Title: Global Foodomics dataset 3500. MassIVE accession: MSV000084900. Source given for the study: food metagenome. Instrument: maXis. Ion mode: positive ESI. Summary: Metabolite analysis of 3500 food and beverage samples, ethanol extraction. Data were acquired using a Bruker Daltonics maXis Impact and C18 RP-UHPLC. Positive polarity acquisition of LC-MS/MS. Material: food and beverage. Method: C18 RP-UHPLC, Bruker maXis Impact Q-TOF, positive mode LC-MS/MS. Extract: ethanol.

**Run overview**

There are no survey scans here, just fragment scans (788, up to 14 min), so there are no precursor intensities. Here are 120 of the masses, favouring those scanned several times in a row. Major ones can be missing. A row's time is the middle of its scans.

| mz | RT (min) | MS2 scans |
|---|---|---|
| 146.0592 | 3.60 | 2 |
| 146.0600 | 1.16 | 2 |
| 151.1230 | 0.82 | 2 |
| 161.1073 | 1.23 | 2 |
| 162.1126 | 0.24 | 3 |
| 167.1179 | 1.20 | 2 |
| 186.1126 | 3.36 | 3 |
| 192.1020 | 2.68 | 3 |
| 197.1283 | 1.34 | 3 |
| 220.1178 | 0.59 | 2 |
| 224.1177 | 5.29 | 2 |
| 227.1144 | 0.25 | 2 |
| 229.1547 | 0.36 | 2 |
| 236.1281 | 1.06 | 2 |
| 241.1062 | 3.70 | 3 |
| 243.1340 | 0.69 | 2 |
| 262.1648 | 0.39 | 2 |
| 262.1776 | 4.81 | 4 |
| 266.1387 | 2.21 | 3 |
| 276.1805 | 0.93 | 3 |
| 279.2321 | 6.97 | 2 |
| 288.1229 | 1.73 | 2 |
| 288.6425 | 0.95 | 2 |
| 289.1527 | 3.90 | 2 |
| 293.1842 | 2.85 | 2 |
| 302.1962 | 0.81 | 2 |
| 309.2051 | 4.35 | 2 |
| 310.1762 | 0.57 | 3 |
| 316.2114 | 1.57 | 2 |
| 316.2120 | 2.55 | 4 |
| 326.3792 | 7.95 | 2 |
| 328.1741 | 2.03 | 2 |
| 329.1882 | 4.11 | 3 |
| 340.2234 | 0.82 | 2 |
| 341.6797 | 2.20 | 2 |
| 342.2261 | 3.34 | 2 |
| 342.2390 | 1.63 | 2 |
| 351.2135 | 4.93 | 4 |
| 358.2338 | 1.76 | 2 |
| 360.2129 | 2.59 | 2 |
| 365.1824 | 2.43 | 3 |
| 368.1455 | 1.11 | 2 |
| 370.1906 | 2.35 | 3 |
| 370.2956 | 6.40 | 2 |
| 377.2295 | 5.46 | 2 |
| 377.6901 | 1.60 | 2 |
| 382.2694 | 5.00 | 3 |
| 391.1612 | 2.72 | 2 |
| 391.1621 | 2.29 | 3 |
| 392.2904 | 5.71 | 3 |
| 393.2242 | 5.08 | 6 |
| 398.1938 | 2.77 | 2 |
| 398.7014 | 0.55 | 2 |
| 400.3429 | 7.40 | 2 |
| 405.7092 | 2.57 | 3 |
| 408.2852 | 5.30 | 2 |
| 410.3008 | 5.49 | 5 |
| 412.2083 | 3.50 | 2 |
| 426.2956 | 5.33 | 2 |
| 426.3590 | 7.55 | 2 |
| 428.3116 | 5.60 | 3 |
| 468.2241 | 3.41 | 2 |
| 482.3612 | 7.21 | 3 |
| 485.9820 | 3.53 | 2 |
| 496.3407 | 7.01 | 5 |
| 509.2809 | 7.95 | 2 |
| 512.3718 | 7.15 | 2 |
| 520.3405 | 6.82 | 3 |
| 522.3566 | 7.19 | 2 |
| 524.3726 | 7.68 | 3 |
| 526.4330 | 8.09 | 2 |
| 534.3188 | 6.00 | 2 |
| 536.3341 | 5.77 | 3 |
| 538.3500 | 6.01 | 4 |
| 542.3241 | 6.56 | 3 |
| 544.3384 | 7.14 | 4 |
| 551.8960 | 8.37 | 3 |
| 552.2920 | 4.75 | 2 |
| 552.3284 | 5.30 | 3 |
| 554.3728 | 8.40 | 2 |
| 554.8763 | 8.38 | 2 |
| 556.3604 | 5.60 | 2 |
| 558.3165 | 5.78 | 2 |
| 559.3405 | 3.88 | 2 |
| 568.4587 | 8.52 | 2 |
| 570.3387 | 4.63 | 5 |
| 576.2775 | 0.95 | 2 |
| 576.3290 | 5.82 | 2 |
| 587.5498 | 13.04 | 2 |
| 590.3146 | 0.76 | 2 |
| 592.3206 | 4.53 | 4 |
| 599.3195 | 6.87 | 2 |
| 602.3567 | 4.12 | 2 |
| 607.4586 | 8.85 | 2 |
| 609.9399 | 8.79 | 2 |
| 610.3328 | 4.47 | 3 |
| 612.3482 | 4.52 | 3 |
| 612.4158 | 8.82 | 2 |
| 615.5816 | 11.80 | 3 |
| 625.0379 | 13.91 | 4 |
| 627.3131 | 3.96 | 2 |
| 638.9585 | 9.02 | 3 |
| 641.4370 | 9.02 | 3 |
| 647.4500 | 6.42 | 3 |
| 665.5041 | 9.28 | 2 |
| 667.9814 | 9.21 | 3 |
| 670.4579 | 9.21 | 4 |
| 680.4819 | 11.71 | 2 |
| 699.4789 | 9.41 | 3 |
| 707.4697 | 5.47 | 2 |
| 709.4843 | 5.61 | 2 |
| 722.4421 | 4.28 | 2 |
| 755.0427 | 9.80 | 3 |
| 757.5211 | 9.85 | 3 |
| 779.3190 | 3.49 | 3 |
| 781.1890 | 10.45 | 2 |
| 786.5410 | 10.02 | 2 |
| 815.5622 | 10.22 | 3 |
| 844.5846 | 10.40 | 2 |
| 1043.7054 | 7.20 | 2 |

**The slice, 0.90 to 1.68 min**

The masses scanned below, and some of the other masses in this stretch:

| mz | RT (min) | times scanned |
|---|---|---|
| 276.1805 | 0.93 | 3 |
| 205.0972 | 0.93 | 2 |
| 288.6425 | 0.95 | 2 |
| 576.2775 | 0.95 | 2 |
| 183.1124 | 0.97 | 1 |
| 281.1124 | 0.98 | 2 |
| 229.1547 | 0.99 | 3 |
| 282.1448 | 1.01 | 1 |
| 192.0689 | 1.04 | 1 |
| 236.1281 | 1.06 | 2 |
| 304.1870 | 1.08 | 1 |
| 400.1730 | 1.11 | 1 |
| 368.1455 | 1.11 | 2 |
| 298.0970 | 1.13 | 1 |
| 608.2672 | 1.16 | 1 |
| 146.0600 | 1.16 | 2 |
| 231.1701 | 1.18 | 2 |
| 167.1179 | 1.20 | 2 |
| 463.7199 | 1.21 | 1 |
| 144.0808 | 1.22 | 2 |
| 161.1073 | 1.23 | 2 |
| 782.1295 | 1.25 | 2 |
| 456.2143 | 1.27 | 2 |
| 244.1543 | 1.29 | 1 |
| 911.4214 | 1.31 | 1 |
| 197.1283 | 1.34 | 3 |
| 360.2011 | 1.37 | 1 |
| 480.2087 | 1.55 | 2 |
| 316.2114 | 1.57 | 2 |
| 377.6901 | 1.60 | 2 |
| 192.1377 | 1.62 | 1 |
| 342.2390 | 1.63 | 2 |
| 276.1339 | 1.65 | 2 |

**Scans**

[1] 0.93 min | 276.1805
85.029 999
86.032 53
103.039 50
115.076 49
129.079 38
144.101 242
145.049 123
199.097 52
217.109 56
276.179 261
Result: Fragments: 217.109 C10H17O5+, 145.049 C6H9O4+, 85.029 C4H5O2+. Ion formula C13H26NO5+; adduct and structure open. Confidence 1.00. Likely class: Fatty Acyls.

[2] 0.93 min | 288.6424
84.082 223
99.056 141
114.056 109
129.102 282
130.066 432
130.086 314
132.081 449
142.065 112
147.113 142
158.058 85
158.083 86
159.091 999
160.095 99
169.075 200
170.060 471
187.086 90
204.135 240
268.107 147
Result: By mass alone: 84.082 C5H10N+. Formula: undetermined. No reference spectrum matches.

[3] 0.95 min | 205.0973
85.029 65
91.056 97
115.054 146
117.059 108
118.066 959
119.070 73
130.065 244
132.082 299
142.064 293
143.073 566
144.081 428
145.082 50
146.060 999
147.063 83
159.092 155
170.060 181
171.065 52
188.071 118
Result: Assigned ions: 146.060 C9H8NO+, 144.081 C10H10N+, 118.066 C8H8N+. Putatively Tryptophan (C11H12N2O2, [M+H]+): NC(Cc1c[nH]c2ccccc12)C(=O)O. (Organoheterocyclic compounds / Indoles and derivatives)

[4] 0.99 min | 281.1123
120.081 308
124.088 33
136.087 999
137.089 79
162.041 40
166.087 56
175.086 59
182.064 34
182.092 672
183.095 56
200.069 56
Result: Peaks explained: 175.086 C10H11N2O+, 166.087 C9H12NO2+, 162.041 C5H8NO5+, 120.081 C8H10N+. Ion formula C13H17N2O5+; adduct and structure open.

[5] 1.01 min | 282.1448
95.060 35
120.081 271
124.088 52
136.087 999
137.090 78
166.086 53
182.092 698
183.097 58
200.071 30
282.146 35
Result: Losses from the precursor: C6H10O4 to 136.087. By mass alone: 136.087 C7H10N3+, 120.081 C8H10N+. Candidate ion formulas, none certain: C13H20N3O4+, score 0.48. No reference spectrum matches.

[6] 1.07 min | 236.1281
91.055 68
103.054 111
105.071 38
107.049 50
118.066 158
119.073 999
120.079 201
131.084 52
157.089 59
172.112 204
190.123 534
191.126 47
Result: Fragment formulas: 190.123 C12H16NO+, 172.112 C12H14N+, 118.066 C8H8N+, 103.054 C8H7+. Ion C13H18NO3+, likely [M+H]+ of C13H17NO3; structure open. Confidence 0.95. Likely class: Carboxylic acids and derivatives.
Possible structures for C13H17NO3 [M+H]+ (probability): CC(=O)C(C)NC(Cc1ccccc1)C(=O)O (in silico) 19%; not listed 81%

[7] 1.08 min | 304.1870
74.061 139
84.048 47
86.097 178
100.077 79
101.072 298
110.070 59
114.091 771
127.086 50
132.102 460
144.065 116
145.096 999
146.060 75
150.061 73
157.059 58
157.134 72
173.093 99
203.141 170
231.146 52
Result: Assigned ions: 132.102 C6H14NO2+, 114.091 C6H12NO+, 101.072 C4H9N2O+. Ion C13H26N3O5+, likely [M+H]+ of C13H25N3O5; structure open. Confidence 0.86.
Possible structures for C13H25N3O5 [M+H]+ (probability): Thr-Ala-Leu, CC(C)CC(NC(=O)C(C)NC(=O)C(N)C(C)O)C(=O)O 10%; Thr-Ala-Ile, CCC(C)C(NC(=O)C(C)NC(=O)C(N)C(C)O)C(=O)O 10%; not listed 80%

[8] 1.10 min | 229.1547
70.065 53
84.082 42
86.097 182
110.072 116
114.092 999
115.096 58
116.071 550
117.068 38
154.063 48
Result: Ion C11H21N2O3+, likely [M+H]+ of C11H20N2O3; structure open. Confidence 0.95.

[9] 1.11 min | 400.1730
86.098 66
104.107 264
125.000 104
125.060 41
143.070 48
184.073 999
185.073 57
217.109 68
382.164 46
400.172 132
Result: Assigned ions: 382.164 C15H29NO8P+, 184.073 C5H15NO4P+, 143.070 C7H11O3+, 125.000 C2H6O4P+, 104.107 C5H14NO+, 86.098 C5H12N+. A weak lead: LPC 7:1;O2, C15H30NO9P, [M+H]+. Confidence 0.69.

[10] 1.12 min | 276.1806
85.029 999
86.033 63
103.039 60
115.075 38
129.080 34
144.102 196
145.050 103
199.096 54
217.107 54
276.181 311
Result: Fragments: 217.107 C10H17O5+, 199.096 C10H15O4+, 145.050 C6H9O4+, 144.102 C7H14NO2+, 103.039 C4H7O3+, 85.029 C4H5O2+. [M+H]+ of CAR 6:0;O, C13H25NO5 (rule-based lipid annotation). Only the carbons, unsaturation and extra oxygens of the chain are known.

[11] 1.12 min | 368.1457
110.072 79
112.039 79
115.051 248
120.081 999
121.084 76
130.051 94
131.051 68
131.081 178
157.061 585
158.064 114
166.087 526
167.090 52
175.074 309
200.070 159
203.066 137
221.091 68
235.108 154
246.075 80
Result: Peaks explained: 166.087 C9H12NO2+, 157.061 C6H9N2O3+, 120.081 C8H10N+, 115.051 C4H7N2O2+. Likely Ser-Asp-Phe, NC(CO)C(=O)NC(CC(=O)O)C(=O)NC(Cc1ccccc1)C(=O)O or a close isomer (C16H21N3O7, [M+H]+). Confidence 0.72.

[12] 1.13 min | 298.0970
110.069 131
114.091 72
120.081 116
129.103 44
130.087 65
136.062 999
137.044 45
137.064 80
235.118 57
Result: Assigned ions: 235.118 C11H15N4O2+, 136.062 C5H6N5+, 130.087 C6H12NO2+, 129.103 C6H13N2O+, 120.081 C8H10N+, 114.091 C6H12NO+. Likely 5'-methylthioadenosine, CSCC1OC(n2cnc3c(N)ncnc32)C(O)C1O or a close isomer (C11H15N5O3S, [M+H]+). Confidence 0.74. Likely class: 5'-deoxyribonucleosides.
Possible structures for C11H15N5O3S [M+H]+ (probability): 5'-methylthioadenosine, CSCC1OC(n2cnc3c(N)ncnc32)C(O)C1O 37%; not listed 63%

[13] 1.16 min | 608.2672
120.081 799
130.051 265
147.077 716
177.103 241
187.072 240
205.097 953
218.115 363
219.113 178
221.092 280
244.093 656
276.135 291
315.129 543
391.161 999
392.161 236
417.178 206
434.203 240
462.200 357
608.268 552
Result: By mass alone: 120.081 C8H10N+. Formula: undetermined. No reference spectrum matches.

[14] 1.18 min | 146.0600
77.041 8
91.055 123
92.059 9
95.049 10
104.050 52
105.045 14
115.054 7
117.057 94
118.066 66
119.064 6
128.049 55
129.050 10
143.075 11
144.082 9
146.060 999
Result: Assigned product ions: 128.049 C9H6N+, 118.066 C8H8N+, 104.050 C7H6N+, 91.055 C7H7+. Ion formula probably C9H8NO+. Confidence 0.79.

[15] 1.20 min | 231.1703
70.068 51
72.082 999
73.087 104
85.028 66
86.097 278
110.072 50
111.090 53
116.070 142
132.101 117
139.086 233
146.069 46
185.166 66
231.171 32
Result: Ion formula C11H23N2O3+; adduct and structure open. A better scan would help confirm this. Much of the strong signal is not assigned to this ion.

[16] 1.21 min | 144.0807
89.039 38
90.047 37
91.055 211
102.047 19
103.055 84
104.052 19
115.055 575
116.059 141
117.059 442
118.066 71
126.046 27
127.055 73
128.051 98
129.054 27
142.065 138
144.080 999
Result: Ion formula C10H10N+; adduct and structure open. Confidence 1.00. Likely class: Indoles and derivatives.

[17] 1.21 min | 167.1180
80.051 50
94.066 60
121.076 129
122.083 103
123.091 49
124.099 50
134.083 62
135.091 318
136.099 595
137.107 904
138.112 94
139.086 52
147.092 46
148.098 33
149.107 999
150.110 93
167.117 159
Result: Fragments: 149.107 C9H13N2+, 137.107 C8H13N2+, 135.091 C8H11N2+. Ion C9H15N2O+, likely [M+H]+ of C9H14N2O; structure open. Confidence 0.98. Likely class: Diazines.
Possible structures for C9H14N2O [M+H]+ (probability): 2-(3,5,6-trimethylpyrazin-2-yl)ethanol, Cc1nc(C)c(CCO)nc1C 18%; not listed 82%

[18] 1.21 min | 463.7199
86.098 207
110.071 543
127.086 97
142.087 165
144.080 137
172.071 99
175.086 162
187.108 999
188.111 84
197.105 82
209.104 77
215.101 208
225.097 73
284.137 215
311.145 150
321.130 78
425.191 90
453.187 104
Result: By mass alone: 144.080 C10H10N+, 142.087 C7H12NO2+, 110.071 C5H8N3+. Formula: undetermined. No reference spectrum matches.

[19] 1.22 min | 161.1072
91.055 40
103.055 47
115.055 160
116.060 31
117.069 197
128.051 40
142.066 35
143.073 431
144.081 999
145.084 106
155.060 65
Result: Losses from the precursor: NH3 to 144.081. Likely Tryptamine, NCCc1c[nH]c2ccccc12 (C10H12N2, [M+H]+). Confidence 0.83. Likely class: Indoles and derivatives.
Possible structures for C10H12N2 [M+H]+ (probability): Tryptamine, NCCc1c[nH]c2ccccc12 83%; not listed 17%

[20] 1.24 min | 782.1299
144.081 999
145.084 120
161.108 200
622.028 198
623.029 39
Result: By mass alone: 161.108 C10H13N2+, 144.081 C10H10N+. Formula: undetermined. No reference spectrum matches.

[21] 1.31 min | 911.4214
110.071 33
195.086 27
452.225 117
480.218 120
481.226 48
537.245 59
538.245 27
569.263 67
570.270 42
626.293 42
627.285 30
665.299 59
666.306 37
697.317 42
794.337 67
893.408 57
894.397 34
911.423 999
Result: Losses from the precursor: NH3 to 894.397. By mass alone: 110.071 C5H8N3+. Formula: undetermined. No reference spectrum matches.

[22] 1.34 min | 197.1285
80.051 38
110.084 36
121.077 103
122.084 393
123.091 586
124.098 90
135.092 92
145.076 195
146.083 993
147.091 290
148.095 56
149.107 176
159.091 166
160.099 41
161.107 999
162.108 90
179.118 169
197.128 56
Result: Assigned product ions: 161.107 C10H13N2+, 123.091 C7H11N2+. Ion C10H17N2O2+, likely [M+H]+ of C10H16N2O2; structure open. Confidence 0.97. Likely class: Diazines.

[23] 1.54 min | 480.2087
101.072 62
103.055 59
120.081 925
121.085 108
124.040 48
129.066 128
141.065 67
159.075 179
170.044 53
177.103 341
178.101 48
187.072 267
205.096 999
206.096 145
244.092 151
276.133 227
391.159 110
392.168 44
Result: Fragments: 187.072 C7H11N2O4+, 177.103 C10H13N2O+, 120.081 C8H10N+. Ion C21H30N5O8+, likely [M+H]+ of C21H29N5O8; structure open. Confidence 0.99. Likely class: Polypeptides.
Possible structures for C21H29N5O8 [M+H]+ (probability): CC(NC(=O)C(CC(=O)O)NC(=O)C(C)NC(=O)CNC(=O)C(N)Cc1ccccc1)C(=O)O (in silico) 16%; not listed 84%

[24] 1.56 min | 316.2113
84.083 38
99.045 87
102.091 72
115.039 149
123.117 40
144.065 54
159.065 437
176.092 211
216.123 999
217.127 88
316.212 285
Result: Tentatively COC(=O)CCC(=O)OCCN1C(C)(C)CC(O)CC1(C)C or a related isomer (C16H29NO5, [M+H]+). Confidence 0.52.
Possible structures for C16H29NO5 [M+H]+ (probability): COC(=O)CCC(=O)OCCN1C(C)(C)CC(O)CC1(C)C 38%; C=C(CC(=O)OC)OOCCN1C(C)(C)CC(O)CC1(C)C 6%; COC(=O)CCC(=O)OCCN1C(C)(C)CCC(O)C1(C)C 3%; not listed 53%

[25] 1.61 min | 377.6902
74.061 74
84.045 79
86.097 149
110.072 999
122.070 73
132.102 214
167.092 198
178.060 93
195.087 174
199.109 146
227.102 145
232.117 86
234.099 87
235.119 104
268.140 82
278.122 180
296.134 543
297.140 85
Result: By mass alone: 86.097 C5H12N+, 84.045 C4H6NO+. Formula: undetermined. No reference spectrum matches.

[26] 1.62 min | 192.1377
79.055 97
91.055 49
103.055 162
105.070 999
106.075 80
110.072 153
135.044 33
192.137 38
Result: Fragments: 105.070 C8H9+, 103.055 C8H7+, 79.055 C6H7+. Ion formula C12H18NO+; adduct and structure open. Confidence 1.00.

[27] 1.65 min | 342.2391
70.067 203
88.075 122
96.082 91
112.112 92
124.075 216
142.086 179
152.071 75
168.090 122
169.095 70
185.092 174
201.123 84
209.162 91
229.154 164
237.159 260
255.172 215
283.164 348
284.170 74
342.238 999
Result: Ion C17H32N3O4+, likely [M+H]+ of C17H31N3O4; structure open. A better scan would help confirm this. Confidence 0.76.

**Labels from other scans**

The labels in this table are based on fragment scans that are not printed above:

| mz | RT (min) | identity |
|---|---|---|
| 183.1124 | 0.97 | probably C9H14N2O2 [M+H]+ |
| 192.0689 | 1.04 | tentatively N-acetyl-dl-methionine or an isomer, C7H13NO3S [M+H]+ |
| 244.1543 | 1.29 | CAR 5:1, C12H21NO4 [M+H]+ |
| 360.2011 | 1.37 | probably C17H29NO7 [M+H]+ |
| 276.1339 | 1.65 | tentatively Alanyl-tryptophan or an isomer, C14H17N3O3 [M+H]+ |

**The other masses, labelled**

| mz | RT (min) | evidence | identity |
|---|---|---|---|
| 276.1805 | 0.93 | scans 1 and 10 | CAR 6:0;O, C13H25NO5 [M+H]+ |
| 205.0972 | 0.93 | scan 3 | putatively Tryptophan, C11H12N2O2 [M+H]+ |
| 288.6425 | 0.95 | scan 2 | unlabelled |
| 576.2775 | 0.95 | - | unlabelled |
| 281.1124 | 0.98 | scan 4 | probably C13H17N2O5+ |
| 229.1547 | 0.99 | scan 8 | probably C11H20N2O3 [M+H]+ |
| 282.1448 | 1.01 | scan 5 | unlabelled |
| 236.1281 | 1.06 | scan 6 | probably C13H17NO3 [M+H]+ |
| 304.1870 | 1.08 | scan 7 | probably C13H25N3O5 [M+H]+ |
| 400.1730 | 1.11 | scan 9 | tentatively LPC 7:1;O2, C15H30NO9P [M+H]+ |
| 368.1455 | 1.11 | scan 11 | likely Ser-Asp-Phe or an isomer, C16H21N3O7 [M+H]+ |
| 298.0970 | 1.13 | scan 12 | likely 5'-methylthioadenosine or an isomer, C11H15N5O3S [M+H]+ |
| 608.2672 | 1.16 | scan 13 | unlabelled |
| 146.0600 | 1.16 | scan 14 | tentatively C9H8NO+ |
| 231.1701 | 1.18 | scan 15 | probably C11H23N2O3+ (the spectrum may be mixed) |
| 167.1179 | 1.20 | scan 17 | probably C9H14N2O [M+H]+ |
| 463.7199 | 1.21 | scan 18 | unlabelled |
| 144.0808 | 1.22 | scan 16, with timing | probably [M+H-NH3]+ of the molecule that gives 161.1073 (likely Tryptamine) |
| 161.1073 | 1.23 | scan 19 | likely Tryptamine, C10H12N2 [M+H]+ |
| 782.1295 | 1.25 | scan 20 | unlabelled |
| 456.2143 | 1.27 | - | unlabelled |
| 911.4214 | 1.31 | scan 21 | unlabelled |
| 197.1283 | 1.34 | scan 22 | probably C10H16N2O2 [M+H]+ |
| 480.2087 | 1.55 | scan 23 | probably C21H29N5O8 [M+H]+ |
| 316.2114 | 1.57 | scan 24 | tentatively COC(=O)CCC(=O)OCCN1C(C)(C)CC(O)CC1(C)C or an isomer, C16H29NO5 [M+H]+, usually a lab contaminant |
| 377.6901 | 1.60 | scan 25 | unlabelled |
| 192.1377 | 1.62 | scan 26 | C12H18NO+ |
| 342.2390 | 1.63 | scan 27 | probably C17H31N3O4 [M+H]+ |

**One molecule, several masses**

- At 1.23 min, 2 masses probably come from one molecule, likely Tryptamine (C10H12N2): 161.1073 [M+H]+ and 144.0808 [M+H-NH3]+.